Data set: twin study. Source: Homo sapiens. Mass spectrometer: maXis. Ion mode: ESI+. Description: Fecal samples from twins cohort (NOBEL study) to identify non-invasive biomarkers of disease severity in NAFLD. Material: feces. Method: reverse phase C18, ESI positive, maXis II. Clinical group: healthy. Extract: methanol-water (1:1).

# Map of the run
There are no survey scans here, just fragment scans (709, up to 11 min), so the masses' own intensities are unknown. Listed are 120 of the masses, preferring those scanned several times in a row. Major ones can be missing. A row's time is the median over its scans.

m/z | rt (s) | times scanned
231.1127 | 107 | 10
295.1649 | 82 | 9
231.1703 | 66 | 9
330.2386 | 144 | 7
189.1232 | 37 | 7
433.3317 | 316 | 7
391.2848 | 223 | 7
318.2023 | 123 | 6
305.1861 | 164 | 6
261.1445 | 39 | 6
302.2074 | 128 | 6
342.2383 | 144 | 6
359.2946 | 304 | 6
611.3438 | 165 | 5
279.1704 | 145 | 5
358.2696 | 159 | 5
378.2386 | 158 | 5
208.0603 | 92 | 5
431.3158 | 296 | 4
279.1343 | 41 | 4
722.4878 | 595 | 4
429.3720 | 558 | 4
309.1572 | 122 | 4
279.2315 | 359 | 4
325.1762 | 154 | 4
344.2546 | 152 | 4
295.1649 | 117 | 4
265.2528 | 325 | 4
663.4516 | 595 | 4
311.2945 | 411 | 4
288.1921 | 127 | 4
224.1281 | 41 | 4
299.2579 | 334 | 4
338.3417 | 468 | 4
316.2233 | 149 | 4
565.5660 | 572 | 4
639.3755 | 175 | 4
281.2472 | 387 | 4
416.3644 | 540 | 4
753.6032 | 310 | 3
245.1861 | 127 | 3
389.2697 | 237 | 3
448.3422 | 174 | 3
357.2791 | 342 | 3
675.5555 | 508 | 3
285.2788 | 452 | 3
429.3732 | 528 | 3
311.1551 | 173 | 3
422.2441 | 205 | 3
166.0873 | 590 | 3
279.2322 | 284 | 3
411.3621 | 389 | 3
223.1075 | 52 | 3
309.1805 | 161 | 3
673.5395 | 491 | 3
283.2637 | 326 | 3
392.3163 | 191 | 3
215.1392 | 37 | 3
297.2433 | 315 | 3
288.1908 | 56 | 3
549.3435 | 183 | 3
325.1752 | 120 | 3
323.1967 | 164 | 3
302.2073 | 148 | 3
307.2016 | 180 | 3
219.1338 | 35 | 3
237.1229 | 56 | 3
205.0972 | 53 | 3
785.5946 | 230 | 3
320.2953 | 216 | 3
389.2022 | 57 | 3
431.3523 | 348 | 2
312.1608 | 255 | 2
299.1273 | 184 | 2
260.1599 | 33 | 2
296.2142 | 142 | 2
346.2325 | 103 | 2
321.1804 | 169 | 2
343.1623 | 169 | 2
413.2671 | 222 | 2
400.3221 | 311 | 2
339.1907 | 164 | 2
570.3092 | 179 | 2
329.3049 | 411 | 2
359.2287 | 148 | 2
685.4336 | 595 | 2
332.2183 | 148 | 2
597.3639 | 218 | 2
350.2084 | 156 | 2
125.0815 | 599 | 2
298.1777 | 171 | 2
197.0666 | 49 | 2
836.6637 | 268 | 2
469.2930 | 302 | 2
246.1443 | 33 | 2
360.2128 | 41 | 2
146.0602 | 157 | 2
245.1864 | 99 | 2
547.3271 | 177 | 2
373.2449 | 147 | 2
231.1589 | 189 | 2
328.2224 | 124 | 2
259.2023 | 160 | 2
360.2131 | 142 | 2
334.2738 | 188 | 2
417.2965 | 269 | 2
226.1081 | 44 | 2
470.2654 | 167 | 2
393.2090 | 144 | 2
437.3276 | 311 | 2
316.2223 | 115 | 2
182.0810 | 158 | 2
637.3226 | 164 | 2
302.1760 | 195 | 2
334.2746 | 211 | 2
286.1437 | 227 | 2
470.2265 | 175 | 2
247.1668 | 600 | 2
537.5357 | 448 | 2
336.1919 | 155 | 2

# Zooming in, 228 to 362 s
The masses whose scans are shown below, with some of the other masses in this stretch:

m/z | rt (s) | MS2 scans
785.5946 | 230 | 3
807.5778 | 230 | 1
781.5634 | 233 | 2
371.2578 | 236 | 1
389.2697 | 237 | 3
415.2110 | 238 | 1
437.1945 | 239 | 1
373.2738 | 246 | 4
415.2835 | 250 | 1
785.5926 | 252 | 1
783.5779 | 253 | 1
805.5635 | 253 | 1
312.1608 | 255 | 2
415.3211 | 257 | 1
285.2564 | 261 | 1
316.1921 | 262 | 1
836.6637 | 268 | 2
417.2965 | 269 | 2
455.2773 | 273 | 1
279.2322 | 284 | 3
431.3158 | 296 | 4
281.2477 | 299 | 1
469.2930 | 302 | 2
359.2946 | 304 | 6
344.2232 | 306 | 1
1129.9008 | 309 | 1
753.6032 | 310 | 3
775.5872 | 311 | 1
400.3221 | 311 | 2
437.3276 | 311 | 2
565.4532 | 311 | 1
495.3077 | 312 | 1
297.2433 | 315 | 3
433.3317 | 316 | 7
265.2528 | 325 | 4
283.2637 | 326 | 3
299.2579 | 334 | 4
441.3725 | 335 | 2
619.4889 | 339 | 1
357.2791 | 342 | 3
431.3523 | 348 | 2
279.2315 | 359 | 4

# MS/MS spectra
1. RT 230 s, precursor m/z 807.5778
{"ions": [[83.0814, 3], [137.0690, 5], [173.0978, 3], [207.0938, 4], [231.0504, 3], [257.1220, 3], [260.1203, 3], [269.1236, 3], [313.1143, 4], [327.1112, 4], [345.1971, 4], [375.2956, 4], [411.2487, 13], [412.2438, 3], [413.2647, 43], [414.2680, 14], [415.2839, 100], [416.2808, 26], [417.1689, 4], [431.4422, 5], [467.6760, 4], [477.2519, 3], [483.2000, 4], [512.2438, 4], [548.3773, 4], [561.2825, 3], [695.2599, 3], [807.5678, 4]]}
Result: Ion formula C48H80NaO8+; adduct and structure open.
Peaks:
  m/z 411.2487 C24H36NaO4+
  m/z 413.2647 C24H38NaO4+
  m/z 415.2839 C26H39O4+
  m/z 483.2000 C25H32NaO8+
  m/z 807.5678 C48H80NaO8+ (precursor)

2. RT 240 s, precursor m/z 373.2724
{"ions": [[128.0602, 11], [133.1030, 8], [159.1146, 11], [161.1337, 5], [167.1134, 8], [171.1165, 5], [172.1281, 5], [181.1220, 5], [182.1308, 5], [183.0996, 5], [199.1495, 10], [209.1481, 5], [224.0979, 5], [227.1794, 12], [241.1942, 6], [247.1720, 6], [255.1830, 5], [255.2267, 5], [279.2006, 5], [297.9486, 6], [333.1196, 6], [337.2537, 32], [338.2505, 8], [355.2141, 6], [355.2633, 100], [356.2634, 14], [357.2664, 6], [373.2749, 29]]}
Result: Tentative composition C24H37O3+. Class: Steroids and steroid derivatives.
Peaks:
  m/z 171.1165 C13H15+
  m/z 181.1220 C11H17O2+
  m/z 227.1794 C17H23+
  m/z 241.1942 C18H25+
  m/z 337.2537 C24H33O+ (loss of 2 H2O)
  m/z 355.2633 C24H35O2+ (loss of H2O)
  m/z 373.2749 C24H37O3+ (precursor)

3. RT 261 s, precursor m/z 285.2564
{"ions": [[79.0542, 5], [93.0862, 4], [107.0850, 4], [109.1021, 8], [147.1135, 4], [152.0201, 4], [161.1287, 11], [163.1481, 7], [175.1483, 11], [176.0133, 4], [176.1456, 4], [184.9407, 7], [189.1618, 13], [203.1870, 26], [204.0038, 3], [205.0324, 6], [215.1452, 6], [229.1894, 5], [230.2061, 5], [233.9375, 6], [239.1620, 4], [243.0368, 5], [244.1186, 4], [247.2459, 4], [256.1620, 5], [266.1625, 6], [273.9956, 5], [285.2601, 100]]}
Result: Low-mass fragments fit 163.1481 C12H19+, 107.0850 C8H11+, 79.0542 C6H7+.

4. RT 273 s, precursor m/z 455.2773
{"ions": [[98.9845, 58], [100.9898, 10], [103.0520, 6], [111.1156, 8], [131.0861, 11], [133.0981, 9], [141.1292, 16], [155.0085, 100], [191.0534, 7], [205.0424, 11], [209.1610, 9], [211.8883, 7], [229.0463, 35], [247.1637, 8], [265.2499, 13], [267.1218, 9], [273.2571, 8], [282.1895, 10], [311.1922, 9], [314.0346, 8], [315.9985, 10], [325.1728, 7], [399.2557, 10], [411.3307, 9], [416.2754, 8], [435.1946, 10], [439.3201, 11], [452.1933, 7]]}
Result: Tentative composition C21H44O8P+. A better scan would help confirm this. Much of the strong signal is not assigned to this ion.

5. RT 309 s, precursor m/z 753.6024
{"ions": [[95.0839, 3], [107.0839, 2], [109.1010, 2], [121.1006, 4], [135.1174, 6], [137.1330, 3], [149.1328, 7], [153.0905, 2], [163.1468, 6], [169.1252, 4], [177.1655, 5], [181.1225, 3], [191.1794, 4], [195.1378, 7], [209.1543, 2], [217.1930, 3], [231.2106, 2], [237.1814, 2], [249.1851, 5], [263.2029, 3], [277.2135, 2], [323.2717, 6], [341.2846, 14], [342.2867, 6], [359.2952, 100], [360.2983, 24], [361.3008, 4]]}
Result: Ion formula C48H81O6+; adduct and structure open.
Peaks:
  m/z 135.1174 C10H15+
  m/z 149.1328 C11H17+
  m/z 195.1378 C12H19O2+
  m/z 249.1851 C16H25O2+
  m/z 323.2717 C24H35+
  m/z 341.2846 C24H37O+
  m/z 359.2952 C24H39O2+

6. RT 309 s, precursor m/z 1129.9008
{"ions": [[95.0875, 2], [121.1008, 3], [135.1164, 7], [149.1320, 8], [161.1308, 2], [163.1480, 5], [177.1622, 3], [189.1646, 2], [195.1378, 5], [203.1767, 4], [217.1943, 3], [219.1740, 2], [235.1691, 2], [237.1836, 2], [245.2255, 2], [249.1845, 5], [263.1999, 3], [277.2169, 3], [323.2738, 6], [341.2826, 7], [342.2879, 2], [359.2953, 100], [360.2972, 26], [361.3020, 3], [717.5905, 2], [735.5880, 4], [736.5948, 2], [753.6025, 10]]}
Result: Low-mass fragments fit 163.1480 C12H19+, 149.1320 C11H17+, 135.1164 C10H15+.

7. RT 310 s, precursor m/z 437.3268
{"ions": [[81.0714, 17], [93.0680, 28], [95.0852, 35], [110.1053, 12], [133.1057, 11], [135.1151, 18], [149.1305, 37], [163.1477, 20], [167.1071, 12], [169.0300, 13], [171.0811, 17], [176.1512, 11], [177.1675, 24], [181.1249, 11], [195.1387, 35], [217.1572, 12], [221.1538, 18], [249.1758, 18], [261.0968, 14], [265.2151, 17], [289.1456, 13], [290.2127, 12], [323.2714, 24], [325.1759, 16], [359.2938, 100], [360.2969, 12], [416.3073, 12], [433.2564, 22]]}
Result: Tentative composition C26H45O5+. A better scan would help confirm this.

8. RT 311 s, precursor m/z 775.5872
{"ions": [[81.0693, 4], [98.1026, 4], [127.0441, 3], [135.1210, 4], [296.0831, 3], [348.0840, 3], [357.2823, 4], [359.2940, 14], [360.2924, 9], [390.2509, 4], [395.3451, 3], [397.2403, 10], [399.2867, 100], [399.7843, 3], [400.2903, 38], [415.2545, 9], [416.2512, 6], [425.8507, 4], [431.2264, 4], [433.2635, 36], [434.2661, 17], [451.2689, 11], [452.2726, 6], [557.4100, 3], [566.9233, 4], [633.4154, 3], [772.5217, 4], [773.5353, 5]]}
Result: Ion formula C48H80NaO6+; adduct and structure open. A better scan would help confirm this.
Peaks:
  m/z 81.0693 C6H9+
  m/z 359.2940 C24H39O2+
  m/z 399.2867 C24H40NaO3+

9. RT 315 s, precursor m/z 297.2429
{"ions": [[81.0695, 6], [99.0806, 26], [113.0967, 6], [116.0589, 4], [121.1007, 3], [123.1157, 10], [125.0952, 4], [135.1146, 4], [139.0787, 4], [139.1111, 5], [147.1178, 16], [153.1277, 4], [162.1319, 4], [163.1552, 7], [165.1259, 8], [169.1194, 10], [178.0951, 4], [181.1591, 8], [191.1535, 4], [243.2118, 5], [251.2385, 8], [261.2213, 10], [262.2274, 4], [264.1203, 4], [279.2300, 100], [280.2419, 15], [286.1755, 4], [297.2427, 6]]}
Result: Ion formula C18H33O3+; adduct and structure open.

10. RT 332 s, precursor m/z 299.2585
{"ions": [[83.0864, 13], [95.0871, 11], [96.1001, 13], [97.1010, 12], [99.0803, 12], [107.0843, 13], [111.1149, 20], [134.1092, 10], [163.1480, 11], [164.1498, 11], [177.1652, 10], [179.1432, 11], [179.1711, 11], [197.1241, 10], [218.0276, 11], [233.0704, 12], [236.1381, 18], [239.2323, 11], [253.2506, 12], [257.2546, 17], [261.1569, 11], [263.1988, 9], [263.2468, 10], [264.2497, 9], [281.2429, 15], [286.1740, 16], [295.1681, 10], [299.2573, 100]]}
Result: Tentative composition C18H35O3+. Much of the strong signal is not assigned to this ion.

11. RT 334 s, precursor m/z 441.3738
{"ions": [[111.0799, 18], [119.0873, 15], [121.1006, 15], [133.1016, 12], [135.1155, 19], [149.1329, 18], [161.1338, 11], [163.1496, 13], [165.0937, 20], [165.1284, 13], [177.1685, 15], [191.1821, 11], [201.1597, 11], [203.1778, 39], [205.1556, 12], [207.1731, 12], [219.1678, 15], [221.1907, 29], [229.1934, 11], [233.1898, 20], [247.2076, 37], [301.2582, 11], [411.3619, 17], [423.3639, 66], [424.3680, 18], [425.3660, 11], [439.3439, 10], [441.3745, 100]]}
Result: Tentative composition C30H49O2+.

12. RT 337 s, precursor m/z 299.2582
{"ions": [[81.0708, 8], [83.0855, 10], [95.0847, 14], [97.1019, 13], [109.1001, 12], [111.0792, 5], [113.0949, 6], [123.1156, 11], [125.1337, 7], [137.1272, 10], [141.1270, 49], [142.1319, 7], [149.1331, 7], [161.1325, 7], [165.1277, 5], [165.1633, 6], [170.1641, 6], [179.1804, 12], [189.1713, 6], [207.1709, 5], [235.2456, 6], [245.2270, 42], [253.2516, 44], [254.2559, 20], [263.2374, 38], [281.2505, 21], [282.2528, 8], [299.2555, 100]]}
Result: Neutral losses: 2 H2O to 263.2374, CH2O2 to 253.2516, 3 H2O to 245.2270. Candidate ion formulas, none certain: C18H35O3+, score 0.91. Assuming C18H35O3+: fragments: 263.2374 C18H31O+, 253.2516 C17H33O+, 245.2270 C18H29+, 165.1633 C12H21+, 161.1325 C12H17+, 149.1331 C11H17+, 141.1270 C9H17O+, 109.1001 C8H13+, 97.1019 C7H13+, 95.0847 C7H11+, 83.0855 C6H11+.

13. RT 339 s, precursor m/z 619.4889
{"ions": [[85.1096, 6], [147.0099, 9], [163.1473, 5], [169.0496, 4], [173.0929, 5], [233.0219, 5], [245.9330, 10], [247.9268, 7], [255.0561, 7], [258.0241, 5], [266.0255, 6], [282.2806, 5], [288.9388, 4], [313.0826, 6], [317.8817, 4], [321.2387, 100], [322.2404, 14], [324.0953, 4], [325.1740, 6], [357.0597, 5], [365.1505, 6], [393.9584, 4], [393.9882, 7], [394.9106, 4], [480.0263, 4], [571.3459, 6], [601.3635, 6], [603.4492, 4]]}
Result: Tentative composition C36H68NaO6+. A better scan would help confirm this.
Peaks:
  m/z 163.1473 C12H19+
  m/z 173.0929 C10H14NaO+
  m/z 321.2387 C18H34NaO3+

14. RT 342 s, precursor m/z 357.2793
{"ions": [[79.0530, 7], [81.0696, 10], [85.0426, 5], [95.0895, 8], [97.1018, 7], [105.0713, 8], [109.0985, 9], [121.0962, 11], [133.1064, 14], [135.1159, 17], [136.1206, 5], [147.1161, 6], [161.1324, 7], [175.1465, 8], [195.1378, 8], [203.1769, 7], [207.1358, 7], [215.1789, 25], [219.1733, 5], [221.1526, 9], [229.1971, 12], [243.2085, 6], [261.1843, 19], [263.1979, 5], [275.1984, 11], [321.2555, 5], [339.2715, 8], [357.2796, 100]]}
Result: Ion formula C24H37O2+; adduct and structure open.

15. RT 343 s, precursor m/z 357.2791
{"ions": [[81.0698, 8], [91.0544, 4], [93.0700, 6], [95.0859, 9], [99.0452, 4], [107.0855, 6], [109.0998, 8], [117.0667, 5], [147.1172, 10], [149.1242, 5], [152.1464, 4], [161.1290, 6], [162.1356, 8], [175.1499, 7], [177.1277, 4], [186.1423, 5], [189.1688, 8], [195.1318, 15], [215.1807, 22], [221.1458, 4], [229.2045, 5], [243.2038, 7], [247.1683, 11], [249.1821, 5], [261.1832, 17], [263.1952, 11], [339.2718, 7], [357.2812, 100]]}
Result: Low-mass fragments fit 147.1172 C11H15+, 107.0855 C8H11+, 95.0859 C7H11+, 93.0700 C7H9+, 91.0544 C7H7+, 81.0698 C6H9+.

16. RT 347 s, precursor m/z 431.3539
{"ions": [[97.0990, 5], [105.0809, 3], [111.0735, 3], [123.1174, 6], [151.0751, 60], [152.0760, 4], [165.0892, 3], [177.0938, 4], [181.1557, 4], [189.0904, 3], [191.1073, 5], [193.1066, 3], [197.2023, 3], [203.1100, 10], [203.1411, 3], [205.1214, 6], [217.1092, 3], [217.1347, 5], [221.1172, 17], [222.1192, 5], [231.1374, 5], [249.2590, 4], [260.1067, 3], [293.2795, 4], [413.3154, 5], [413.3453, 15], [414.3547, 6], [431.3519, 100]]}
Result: Ion formula C28H47O3+; adduct and structure open. A better scan would help confirm this.
Peaks:
  m/z 123.1174 C9H15+
  m/z 151.0751 C9H11O2+
  m/z 189.0904 C12H13O2+
  m/z 191.1073 C12H15O2+
  m/z 205.1214 C13H17O2+
  m/z 221.1172 C13H17O3+
  m/z 231.1374 C15H19O2+
  m/z 431.3519 C28H47O3+ (precursor)

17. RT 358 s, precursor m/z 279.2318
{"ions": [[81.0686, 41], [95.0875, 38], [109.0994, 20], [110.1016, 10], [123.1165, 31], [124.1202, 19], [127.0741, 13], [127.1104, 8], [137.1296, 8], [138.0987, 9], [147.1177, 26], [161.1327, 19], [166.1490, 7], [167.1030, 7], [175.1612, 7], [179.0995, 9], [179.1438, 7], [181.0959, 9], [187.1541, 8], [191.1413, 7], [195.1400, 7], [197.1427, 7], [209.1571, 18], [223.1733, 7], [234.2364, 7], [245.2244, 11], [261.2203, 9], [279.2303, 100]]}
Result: Ion formula C18H31O2+; adduct and structure open.

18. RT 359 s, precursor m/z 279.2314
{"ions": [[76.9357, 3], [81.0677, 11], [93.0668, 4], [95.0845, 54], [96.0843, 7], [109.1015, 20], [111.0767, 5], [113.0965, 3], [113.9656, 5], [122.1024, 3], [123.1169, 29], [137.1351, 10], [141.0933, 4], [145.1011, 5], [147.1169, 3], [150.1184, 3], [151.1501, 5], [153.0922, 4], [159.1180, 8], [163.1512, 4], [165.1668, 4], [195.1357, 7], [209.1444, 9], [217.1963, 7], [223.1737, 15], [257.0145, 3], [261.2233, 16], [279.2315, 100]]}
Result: Ion formula C18H31O2+; adduct and structure open.
Peaks:
  m/z 95.0845 C7H11+
  m/z 109.1015 C8H13+
  m/z 113.0965 C7H13O+
  m/z 123.1169 C9H15+
  m/z 145.1011 C11H13+
  m/z 147.1169 C11H15+
  m/z 279.2315 C18H31O2+ (precursor)

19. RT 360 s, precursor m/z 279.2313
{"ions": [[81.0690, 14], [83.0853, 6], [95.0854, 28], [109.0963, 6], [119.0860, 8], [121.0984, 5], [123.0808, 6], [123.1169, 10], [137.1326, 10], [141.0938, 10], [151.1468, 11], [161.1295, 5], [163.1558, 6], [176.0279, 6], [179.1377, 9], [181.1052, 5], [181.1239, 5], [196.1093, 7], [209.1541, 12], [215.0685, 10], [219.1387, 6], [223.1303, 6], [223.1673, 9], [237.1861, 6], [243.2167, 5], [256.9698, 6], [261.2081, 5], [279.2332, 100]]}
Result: Ion formula C18H31O2+; adduct and structure open.

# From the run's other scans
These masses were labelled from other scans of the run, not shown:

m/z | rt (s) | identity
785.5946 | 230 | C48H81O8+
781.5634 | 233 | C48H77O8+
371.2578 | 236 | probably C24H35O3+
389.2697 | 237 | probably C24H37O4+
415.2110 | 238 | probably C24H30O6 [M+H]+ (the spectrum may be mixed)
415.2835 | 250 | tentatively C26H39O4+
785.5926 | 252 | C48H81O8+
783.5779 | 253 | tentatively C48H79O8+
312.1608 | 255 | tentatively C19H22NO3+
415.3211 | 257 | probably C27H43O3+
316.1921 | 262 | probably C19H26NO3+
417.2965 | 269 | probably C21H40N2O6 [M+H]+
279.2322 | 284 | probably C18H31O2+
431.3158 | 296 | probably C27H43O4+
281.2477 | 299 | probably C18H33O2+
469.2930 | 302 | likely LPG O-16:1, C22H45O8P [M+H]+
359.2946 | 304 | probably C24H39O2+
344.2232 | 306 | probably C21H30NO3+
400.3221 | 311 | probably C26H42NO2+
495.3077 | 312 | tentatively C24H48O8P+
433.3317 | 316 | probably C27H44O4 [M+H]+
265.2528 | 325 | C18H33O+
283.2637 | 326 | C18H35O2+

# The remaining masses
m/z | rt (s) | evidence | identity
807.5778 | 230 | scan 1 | C48H80NaO8+
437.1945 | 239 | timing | probably [M+Na]+ of the molecule that gives 415.2110 (C24H30O6)
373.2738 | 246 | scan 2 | tentatively C24H37O3+
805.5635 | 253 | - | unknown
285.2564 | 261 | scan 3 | unknown
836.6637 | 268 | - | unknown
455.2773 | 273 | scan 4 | tentatively C21H44O8P+ (the spectrum may be mixed)
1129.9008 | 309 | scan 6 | unknown
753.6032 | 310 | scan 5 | C48H81O6+
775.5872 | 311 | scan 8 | probably C48H80NaO6+
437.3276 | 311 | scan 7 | tentatively C26H45O5+
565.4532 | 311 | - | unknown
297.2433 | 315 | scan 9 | probably C18H33O3+
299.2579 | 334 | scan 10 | tentatively C18H35O3+ (the spectrum may be mixed)
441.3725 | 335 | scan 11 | tentatively C30H49O2+
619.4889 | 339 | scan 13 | tentatively C36H68NaO6+
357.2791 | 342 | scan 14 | probably C24H37O2+
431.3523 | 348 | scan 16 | probably C28H47O3+
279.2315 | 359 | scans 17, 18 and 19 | probably C18H31O2+

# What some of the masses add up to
- At 238 s, 2 masses probably come from one molecule, C24H30O6: 415.2110 [M+H]+ and 437.1945 [M+Na]+.